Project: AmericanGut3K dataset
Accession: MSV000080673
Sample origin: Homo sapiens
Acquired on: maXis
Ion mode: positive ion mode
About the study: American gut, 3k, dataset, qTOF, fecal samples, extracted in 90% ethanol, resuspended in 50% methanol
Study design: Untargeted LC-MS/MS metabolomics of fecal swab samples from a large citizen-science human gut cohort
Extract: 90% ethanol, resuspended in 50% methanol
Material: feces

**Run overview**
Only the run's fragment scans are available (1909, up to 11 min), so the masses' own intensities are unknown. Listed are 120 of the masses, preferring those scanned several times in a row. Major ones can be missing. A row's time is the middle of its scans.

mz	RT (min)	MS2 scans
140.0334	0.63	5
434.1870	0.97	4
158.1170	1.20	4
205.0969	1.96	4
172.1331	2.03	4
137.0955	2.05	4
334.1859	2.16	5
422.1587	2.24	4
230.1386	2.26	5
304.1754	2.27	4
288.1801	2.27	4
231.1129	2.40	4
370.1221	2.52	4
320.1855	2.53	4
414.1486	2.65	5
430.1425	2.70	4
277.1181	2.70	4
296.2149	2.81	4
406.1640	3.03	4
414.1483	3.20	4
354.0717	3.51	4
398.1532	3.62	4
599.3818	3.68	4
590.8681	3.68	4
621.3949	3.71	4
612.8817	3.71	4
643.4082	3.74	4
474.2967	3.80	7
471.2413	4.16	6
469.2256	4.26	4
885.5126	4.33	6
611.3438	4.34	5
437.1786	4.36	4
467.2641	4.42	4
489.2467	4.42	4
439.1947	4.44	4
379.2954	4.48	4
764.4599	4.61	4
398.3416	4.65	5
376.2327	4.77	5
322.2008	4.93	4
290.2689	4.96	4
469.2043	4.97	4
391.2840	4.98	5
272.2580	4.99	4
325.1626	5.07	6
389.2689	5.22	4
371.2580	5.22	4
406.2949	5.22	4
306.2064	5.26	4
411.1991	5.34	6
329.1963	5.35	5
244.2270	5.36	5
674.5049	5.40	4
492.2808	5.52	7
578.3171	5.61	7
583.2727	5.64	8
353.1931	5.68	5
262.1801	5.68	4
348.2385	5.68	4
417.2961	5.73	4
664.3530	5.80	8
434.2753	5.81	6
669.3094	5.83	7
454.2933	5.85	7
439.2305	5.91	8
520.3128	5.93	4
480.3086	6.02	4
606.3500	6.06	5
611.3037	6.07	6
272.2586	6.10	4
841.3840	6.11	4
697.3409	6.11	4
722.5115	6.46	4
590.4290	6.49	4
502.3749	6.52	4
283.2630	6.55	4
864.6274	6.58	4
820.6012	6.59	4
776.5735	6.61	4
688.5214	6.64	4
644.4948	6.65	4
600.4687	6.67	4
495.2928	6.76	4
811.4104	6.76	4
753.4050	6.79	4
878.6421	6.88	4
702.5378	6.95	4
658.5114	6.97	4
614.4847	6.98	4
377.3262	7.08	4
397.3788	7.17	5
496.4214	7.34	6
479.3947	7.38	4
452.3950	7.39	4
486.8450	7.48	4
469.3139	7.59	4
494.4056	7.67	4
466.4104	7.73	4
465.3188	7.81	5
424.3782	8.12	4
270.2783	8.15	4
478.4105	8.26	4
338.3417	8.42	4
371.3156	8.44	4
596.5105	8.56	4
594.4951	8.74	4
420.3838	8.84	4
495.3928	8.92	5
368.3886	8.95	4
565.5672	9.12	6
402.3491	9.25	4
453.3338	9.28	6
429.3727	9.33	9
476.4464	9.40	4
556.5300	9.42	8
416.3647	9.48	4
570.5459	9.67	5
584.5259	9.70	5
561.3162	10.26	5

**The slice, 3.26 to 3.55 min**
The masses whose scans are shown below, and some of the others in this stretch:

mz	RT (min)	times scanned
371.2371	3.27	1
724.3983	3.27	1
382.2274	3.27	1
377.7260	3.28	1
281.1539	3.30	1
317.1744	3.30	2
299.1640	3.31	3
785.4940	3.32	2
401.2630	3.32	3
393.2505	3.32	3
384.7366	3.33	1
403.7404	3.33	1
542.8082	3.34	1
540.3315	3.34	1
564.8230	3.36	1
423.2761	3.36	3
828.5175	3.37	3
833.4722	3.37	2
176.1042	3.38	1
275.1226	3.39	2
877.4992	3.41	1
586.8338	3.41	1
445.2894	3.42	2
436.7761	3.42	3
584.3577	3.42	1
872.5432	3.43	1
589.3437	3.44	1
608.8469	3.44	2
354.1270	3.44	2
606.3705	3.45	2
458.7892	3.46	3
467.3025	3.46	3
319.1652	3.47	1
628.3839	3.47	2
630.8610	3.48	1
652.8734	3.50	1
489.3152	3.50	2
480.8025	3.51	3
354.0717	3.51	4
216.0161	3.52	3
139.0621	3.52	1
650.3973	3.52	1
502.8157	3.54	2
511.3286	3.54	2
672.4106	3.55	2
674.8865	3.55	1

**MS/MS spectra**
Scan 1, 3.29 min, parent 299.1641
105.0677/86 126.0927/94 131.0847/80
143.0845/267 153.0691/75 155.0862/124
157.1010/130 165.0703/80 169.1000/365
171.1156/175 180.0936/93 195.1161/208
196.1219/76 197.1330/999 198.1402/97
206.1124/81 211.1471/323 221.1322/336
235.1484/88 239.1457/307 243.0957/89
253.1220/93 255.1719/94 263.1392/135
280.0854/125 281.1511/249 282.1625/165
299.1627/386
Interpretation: Fragments: 197.1330 C15H17+, 169.1000 C13H13+. The ion is C19H23O3+.

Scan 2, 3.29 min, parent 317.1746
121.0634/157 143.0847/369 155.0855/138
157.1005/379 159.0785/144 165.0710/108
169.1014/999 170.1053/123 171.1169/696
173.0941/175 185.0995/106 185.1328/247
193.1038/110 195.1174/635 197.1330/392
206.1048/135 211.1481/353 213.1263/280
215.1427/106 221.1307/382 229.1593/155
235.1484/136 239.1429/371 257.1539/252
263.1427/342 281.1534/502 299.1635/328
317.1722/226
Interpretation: The ion is C19H25O4+.

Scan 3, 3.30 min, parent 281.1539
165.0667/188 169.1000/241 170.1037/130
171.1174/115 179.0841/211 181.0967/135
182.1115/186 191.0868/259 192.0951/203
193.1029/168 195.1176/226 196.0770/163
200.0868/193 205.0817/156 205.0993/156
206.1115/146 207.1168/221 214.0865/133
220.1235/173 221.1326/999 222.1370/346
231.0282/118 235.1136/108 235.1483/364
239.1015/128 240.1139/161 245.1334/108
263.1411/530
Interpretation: Assigned ions: 263.1411 C19H19O+, 221.1326 C17H17+. The ion is C19H21O2+.

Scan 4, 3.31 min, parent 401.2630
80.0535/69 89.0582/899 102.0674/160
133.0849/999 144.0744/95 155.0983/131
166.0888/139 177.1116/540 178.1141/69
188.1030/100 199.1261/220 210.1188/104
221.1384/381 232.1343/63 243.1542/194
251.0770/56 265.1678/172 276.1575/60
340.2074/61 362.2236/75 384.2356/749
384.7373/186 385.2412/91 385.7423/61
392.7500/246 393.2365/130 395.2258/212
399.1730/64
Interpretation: Neutral losses: NH3 to 384.2356. Ion formula probably C20H37N2O6+. A better scan would help confirm this.

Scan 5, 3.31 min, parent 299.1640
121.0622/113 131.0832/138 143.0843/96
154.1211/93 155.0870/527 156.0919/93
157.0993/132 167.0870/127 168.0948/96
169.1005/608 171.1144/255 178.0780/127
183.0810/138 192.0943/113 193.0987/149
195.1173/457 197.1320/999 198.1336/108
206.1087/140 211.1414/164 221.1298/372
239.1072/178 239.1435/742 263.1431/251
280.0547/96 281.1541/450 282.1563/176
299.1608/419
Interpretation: Neutral losses: H2O to 281.1541, 2 H2O to 263.1431, C2H4O2 to 239.1435. Peaks explained: 281.1541 C19H21O2+, 263.1431 C19H19O+, 239.1435 C17H19O+, 197.1320 C15H17+, 195.1173 C15H15+, 169.1005 C13H13+. Likely formula C19H22O3 ([M+H]+, ion C19H23O3+).
Candidates, with the chance of each: Cc1ccc2c(c1)C=CC(C)C2CCC1CC(=O)CC(=O)O1 as [M+H]+ (in silico) (9%) | Cc1ccc2c(c1)C=CC(CO)C2CCC1CC(O)CC(=O)O1 as [M+H-H2O]+ (5%) | something else (86%)

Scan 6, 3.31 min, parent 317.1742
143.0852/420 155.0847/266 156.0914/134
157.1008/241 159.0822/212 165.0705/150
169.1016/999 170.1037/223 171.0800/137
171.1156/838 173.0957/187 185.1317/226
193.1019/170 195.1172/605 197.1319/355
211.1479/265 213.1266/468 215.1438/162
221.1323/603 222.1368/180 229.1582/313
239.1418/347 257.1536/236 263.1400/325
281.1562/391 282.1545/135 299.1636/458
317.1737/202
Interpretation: Likely formula C19H24O4 ([M+H]+, ion C19H25O4+).

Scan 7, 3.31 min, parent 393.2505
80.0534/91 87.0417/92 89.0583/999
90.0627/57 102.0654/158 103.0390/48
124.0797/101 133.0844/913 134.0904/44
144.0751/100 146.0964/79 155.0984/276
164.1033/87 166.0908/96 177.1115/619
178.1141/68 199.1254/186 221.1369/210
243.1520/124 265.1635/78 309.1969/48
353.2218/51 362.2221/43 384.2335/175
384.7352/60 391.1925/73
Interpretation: Low-mass fragments fit 146.0964 C10H12N+, 102.0654 C3H8N3O+.

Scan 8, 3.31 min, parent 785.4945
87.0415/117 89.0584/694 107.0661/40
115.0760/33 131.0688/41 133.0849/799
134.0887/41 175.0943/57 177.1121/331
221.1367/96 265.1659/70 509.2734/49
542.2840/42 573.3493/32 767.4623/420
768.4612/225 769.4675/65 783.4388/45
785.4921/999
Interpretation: Ion formula probably C34H74NO18+. The selected precursor is its M+1 isotope peak.

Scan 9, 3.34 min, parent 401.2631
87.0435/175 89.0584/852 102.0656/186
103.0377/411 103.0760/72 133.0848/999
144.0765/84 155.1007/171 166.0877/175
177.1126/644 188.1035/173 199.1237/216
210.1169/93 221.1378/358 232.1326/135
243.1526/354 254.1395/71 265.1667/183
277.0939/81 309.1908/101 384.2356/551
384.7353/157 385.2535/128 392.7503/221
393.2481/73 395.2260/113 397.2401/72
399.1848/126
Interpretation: Neutral losses: NH3 to 384.2356. Ion formula probably C20H37N2O6+. A better scan would help confirm this.

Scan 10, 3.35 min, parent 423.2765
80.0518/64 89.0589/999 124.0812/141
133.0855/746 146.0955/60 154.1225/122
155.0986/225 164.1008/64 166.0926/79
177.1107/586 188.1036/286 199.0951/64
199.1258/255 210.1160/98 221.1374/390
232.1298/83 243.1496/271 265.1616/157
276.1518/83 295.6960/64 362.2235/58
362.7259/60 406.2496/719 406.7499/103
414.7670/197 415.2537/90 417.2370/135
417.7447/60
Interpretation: Neutral losses: NH3 to 406.2496. Low-mass fragments fit 146.0955 C10H12N+, 89.0589 C4H9O2+.

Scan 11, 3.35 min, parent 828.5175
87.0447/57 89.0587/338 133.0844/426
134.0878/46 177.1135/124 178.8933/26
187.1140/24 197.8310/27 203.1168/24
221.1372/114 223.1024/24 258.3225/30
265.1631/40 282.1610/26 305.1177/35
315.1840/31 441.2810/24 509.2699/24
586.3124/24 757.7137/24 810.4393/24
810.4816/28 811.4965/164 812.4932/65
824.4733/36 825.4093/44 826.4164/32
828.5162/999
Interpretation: Ion formula probably C36H78NO19+. A better scan would help confirm this.

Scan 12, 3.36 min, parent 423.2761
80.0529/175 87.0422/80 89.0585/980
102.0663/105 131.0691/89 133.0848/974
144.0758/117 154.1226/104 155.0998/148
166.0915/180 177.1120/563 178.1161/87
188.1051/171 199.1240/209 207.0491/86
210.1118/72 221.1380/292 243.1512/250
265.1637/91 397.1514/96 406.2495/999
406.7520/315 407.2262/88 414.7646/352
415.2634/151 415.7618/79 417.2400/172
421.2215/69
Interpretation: Neutral losses: NH3 to 406.2495. Low-mass fragments fit 154.1226 C9H16NO+, 144.0758 C5H10N3O2+.

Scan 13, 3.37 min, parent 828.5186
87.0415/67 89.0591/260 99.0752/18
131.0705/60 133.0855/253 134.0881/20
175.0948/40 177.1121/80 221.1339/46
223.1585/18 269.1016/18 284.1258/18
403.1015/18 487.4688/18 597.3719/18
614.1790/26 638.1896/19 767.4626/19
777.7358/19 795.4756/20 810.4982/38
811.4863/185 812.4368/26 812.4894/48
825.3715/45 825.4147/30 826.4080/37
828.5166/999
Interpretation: [M+NH4]+ of C36H74O19; best candidate, uncertain: OCCOCCOCCOCCOCCOCCOCCOCCOCCOCCOCCOCCOCCOCCOCCOCCOCCOCCO. A better scan would help confirm this.
Candidates for C36H74O19 [M+NH4]+, with the chance of each: OCCOCCOCCOCCOCCOCCOCCOCCOCCOCCOCCOCCOCCOCCOCCOCCOCCOCCO (64%) | something else (36%)

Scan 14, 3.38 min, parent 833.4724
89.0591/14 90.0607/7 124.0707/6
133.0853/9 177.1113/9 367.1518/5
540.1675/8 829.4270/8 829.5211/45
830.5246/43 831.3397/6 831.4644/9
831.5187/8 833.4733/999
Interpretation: Elutes with scan 13, and the two masses fit one molecule, C36H74O19, as [M+NH4]+ there and [M+Na]+ here. So this ion is probably C36H74NaO19+.

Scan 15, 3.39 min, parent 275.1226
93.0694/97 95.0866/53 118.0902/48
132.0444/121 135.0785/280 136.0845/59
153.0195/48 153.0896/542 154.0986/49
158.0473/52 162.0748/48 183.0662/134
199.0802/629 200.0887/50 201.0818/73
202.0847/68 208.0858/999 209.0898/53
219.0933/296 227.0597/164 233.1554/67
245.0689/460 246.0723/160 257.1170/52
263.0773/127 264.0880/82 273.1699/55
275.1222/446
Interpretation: Reads as calcium adduct ion (CaC11H25NO2S+).

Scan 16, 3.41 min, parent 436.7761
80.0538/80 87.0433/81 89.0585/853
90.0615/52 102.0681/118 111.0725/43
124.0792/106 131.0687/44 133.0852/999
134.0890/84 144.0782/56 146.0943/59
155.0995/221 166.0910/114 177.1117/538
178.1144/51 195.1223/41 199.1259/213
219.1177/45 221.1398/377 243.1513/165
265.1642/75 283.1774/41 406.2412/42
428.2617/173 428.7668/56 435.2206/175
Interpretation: Low-mass fragments fit 89.0585 C4H9O2+, 87.0433 C4H7O2+.

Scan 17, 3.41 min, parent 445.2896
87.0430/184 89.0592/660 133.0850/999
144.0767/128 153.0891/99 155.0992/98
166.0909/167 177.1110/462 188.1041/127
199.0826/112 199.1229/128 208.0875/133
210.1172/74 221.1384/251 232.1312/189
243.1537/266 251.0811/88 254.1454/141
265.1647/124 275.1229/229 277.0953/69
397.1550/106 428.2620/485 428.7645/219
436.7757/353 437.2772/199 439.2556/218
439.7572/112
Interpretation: Neutral losses: NH3 to 428.2620. Low-mass fragments fit 89.0592 C4H9O2+, 87.0430 C4H7O2+. Tentative formulas, best first: C22H41N2O7+, score 0.49.

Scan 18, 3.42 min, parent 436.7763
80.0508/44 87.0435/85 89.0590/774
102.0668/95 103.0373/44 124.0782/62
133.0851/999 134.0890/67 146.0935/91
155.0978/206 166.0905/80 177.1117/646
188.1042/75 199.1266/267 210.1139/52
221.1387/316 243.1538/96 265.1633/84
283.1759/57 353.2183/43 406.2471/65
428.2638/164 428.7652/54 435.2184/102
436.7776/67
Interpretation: Low-mass fragments fit 89.0590 C4H9O2+, 87.0435 C4H7O2+.

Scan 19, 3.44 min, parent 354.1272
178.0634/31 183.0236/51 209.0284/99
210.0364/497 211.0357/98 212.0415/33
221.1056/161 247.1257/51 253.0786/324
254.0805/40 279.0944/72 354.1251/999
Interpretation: Assigned product ions: 279.0944 C17H15N2S+, 253.0786 C15H13N2S+, 221.1056 C15H13N2+, 210.0364 C13H8NS+. Likely formula C19H19N3O2S ([M+H]+, ion C19H20N3O2S+). Class: Benzothiazepines.
Candidates for C19H19N3O2S [M+H]+, with the chance of each: O=C(O)CN1CCN(C2=Nc3ccccc3Sc3ccccc32)CC1 (in silico) (21%) | something else (79%)

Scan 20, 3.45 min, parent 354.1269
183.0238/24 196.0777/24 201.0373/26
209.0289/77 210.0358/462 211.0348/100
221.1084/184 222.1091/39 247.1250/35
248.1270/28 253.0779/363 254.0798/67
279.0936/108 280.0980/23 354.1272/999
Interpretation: Likely formula C19H19N3O2S ([M+H]+, ion C19H20N3O2S+). Class: Benzothiazepines.
Candidates for C19H19N3O2S [M+H]+, with the chance of each: O=C(O)CN1CCN(C2=Nc3ccccc3Sc3ccccc32)CC1 (in silico) (21%) | something else (79%)

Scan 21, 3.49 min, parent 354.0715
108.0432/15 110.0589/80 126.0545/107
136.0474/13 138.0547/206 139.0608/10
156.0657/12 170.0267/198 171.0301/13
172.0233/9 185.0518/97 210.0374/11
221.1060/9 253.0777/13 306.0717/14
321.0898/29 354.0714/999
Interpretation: Neutral formula C15H13F2N3O3S ([M+H]+); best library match 4'-O-Demethyl pantoprazole sulfide, SMILES COc1c(CSc2nc3ccc(OC(F)F)cc3[nH]2)[nH]ccc1=O.

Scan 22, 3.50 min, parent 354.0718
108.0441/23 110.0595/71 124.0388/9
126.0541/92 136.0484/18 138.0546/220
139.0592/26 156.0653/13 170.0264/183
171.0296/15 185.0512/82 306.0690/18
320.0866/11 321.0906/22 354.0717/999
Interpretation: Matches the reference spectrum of 4'-O-Demethyl pantoprazole sulfide. Formula C15H13F2N3O3S, ion [M+H]+, structure COc1c(CSc2nc3ccc(OC(F)F)cc3[nH]2)[nH]ccc1=O. Regioisomers cannot be ruled out by MS2.

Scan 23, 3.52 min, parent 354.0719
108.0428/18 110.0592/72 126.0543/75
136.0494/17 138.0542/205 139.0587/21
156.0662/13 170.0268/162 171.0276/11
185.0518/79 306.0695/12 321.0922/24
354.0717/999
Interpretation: Assigned ions: 185.0518 C8H7F2N2O+, 138.0542 C7H8NO2+, 126.0543 C6H8NO2+, 110.0592 C6H8NO+. [M+H]+, C15H13F2N3O3S, C(F)(F)Oc1ccc2nc(SCc3[nH]ccc(=O)c3OC)[nH]c2c1, 4'-O-Demethyl pantoprazole sulfide [level 2]

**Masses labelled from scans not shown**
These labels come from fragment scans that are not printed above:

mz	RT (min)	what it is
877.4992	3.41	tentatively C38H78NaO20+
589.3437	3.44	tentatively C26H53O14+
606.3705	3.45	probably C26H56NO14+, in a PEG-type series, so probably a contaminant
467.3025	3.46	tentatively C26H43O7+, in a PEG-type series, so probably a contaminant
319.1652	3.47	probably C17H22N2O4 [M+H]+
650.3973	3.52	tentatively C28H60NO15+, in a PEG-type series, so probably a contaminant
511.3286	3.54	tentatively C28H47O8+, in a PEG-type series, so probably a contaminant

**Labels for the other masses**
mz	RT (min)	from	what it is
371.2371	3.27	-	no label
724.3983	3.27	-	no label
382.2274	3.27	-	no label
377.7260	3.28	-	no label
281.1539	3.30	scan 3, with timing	probably [M+H-2H2O]+ of the molecule that gives 317.1744 (C19H24O4)
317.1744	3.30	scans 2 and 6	probably C19H24O4 [M+H]+
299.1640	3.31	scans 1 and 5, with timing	probably [M+H-H2O]+ of the molecule that gives 317.1744 (C19H24O4)
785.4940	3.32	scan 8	perhaps an isotope peak of C34H74NO18+
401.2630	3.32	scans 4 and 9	tentatively C20H37N2O6+
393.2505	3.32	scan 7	no label
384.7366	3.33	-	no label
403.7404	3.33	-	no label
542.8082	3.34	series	probably an ethoxylated polymer, one of a series with steps of C2H4O
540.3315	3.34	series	probably an ethoxylated polymer, one of a series with steps of C2H4O
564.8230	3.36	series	probably an ethoxylated polymer, one of a series with steps of C2H4O
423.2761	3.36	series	probably an ethoxylated polymer, one of a series with steps of C2H4O
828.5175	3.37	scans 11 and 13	tentatively OCCOCCOCCOCCOCCOCCOCCOCCOCCOCCOCCOCCOCCOCCOCCOCCOCCOCCO, C36H74O19 [M+NH4]+, usually a lab contaminant
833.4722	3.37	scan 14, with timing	probably [M+Na]+ of the molecule that gives 828.5175 (C36H74O19), usually a lab contaminant
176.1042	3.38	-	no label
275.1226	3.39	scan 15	probably a calcium adduct ion
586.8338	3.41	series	probably an ethoxylated polymer, one of a series with steps of C2H4O
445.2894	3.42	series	probably an ethoxylated polymer, one of a series with steps of C2H4O
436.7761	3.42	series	probably an ethoxylated polymer, one of a series with steps of C2H4O
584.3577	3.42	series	probably an ethoxylated polymer, one of a series with steps of C2H4O
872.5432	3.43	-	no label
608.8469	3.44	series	probably an ethoxylated polymer, one of a series with steps of C2H4O
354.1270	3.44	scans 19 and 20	probably C19H19N3O2S [M+H]+
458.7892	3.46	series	probably an ethoxylated polymer, one of a series with steps of C2H4O
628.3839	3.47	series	probably an ethoxylated polymer, one of a series with steps of C2H4O
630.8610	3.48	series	probably an ethoxylated polymer, one of a series with steps of C2H4O
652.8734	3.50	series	probably an ethoxylated polymer, one of a series with steps of C2H4O
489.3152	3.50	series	probably an ethoxylated polymer, one of a series with steps of C2H4O
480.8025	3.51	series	probably an ethoxylated polymer, one of a series with steps of C2H4O
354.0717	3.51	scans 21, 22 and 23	putatively 4'-O-Demethyl pantoprazole sulfide, C15H13F2N3O3S [M+H]+
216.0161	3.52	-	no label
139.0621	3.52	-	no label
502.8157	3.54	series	probably an ethoxylated polymer, one of a series with steps of C2H4O
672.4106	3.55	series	probably an ethoxylated polymer, one of a series with steps of C2H4O
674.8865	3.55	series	probably an ethoxylated polymer, one of a series with steps of C2H4O

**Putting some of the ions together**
- At 3.30 min, 3 masses probably come from one molecule, C19H24O4: 317.1744 [M+H]+, 299.1640 [M+H-H2O]+ and 281.1539 [M+H-2H2O]+.
- At 3.37 min, 2 masses probably come from one molecule, tentatively OCCOCCOCCOCCOCCOCCOCCOCCOCCOCCOCCOCCOCCOCCOCCOCCOCCOCCO (C36H74O19), usually a lab contaminant: 828.5175 [M+NH4]+ and 833.4722 [M+Na]+.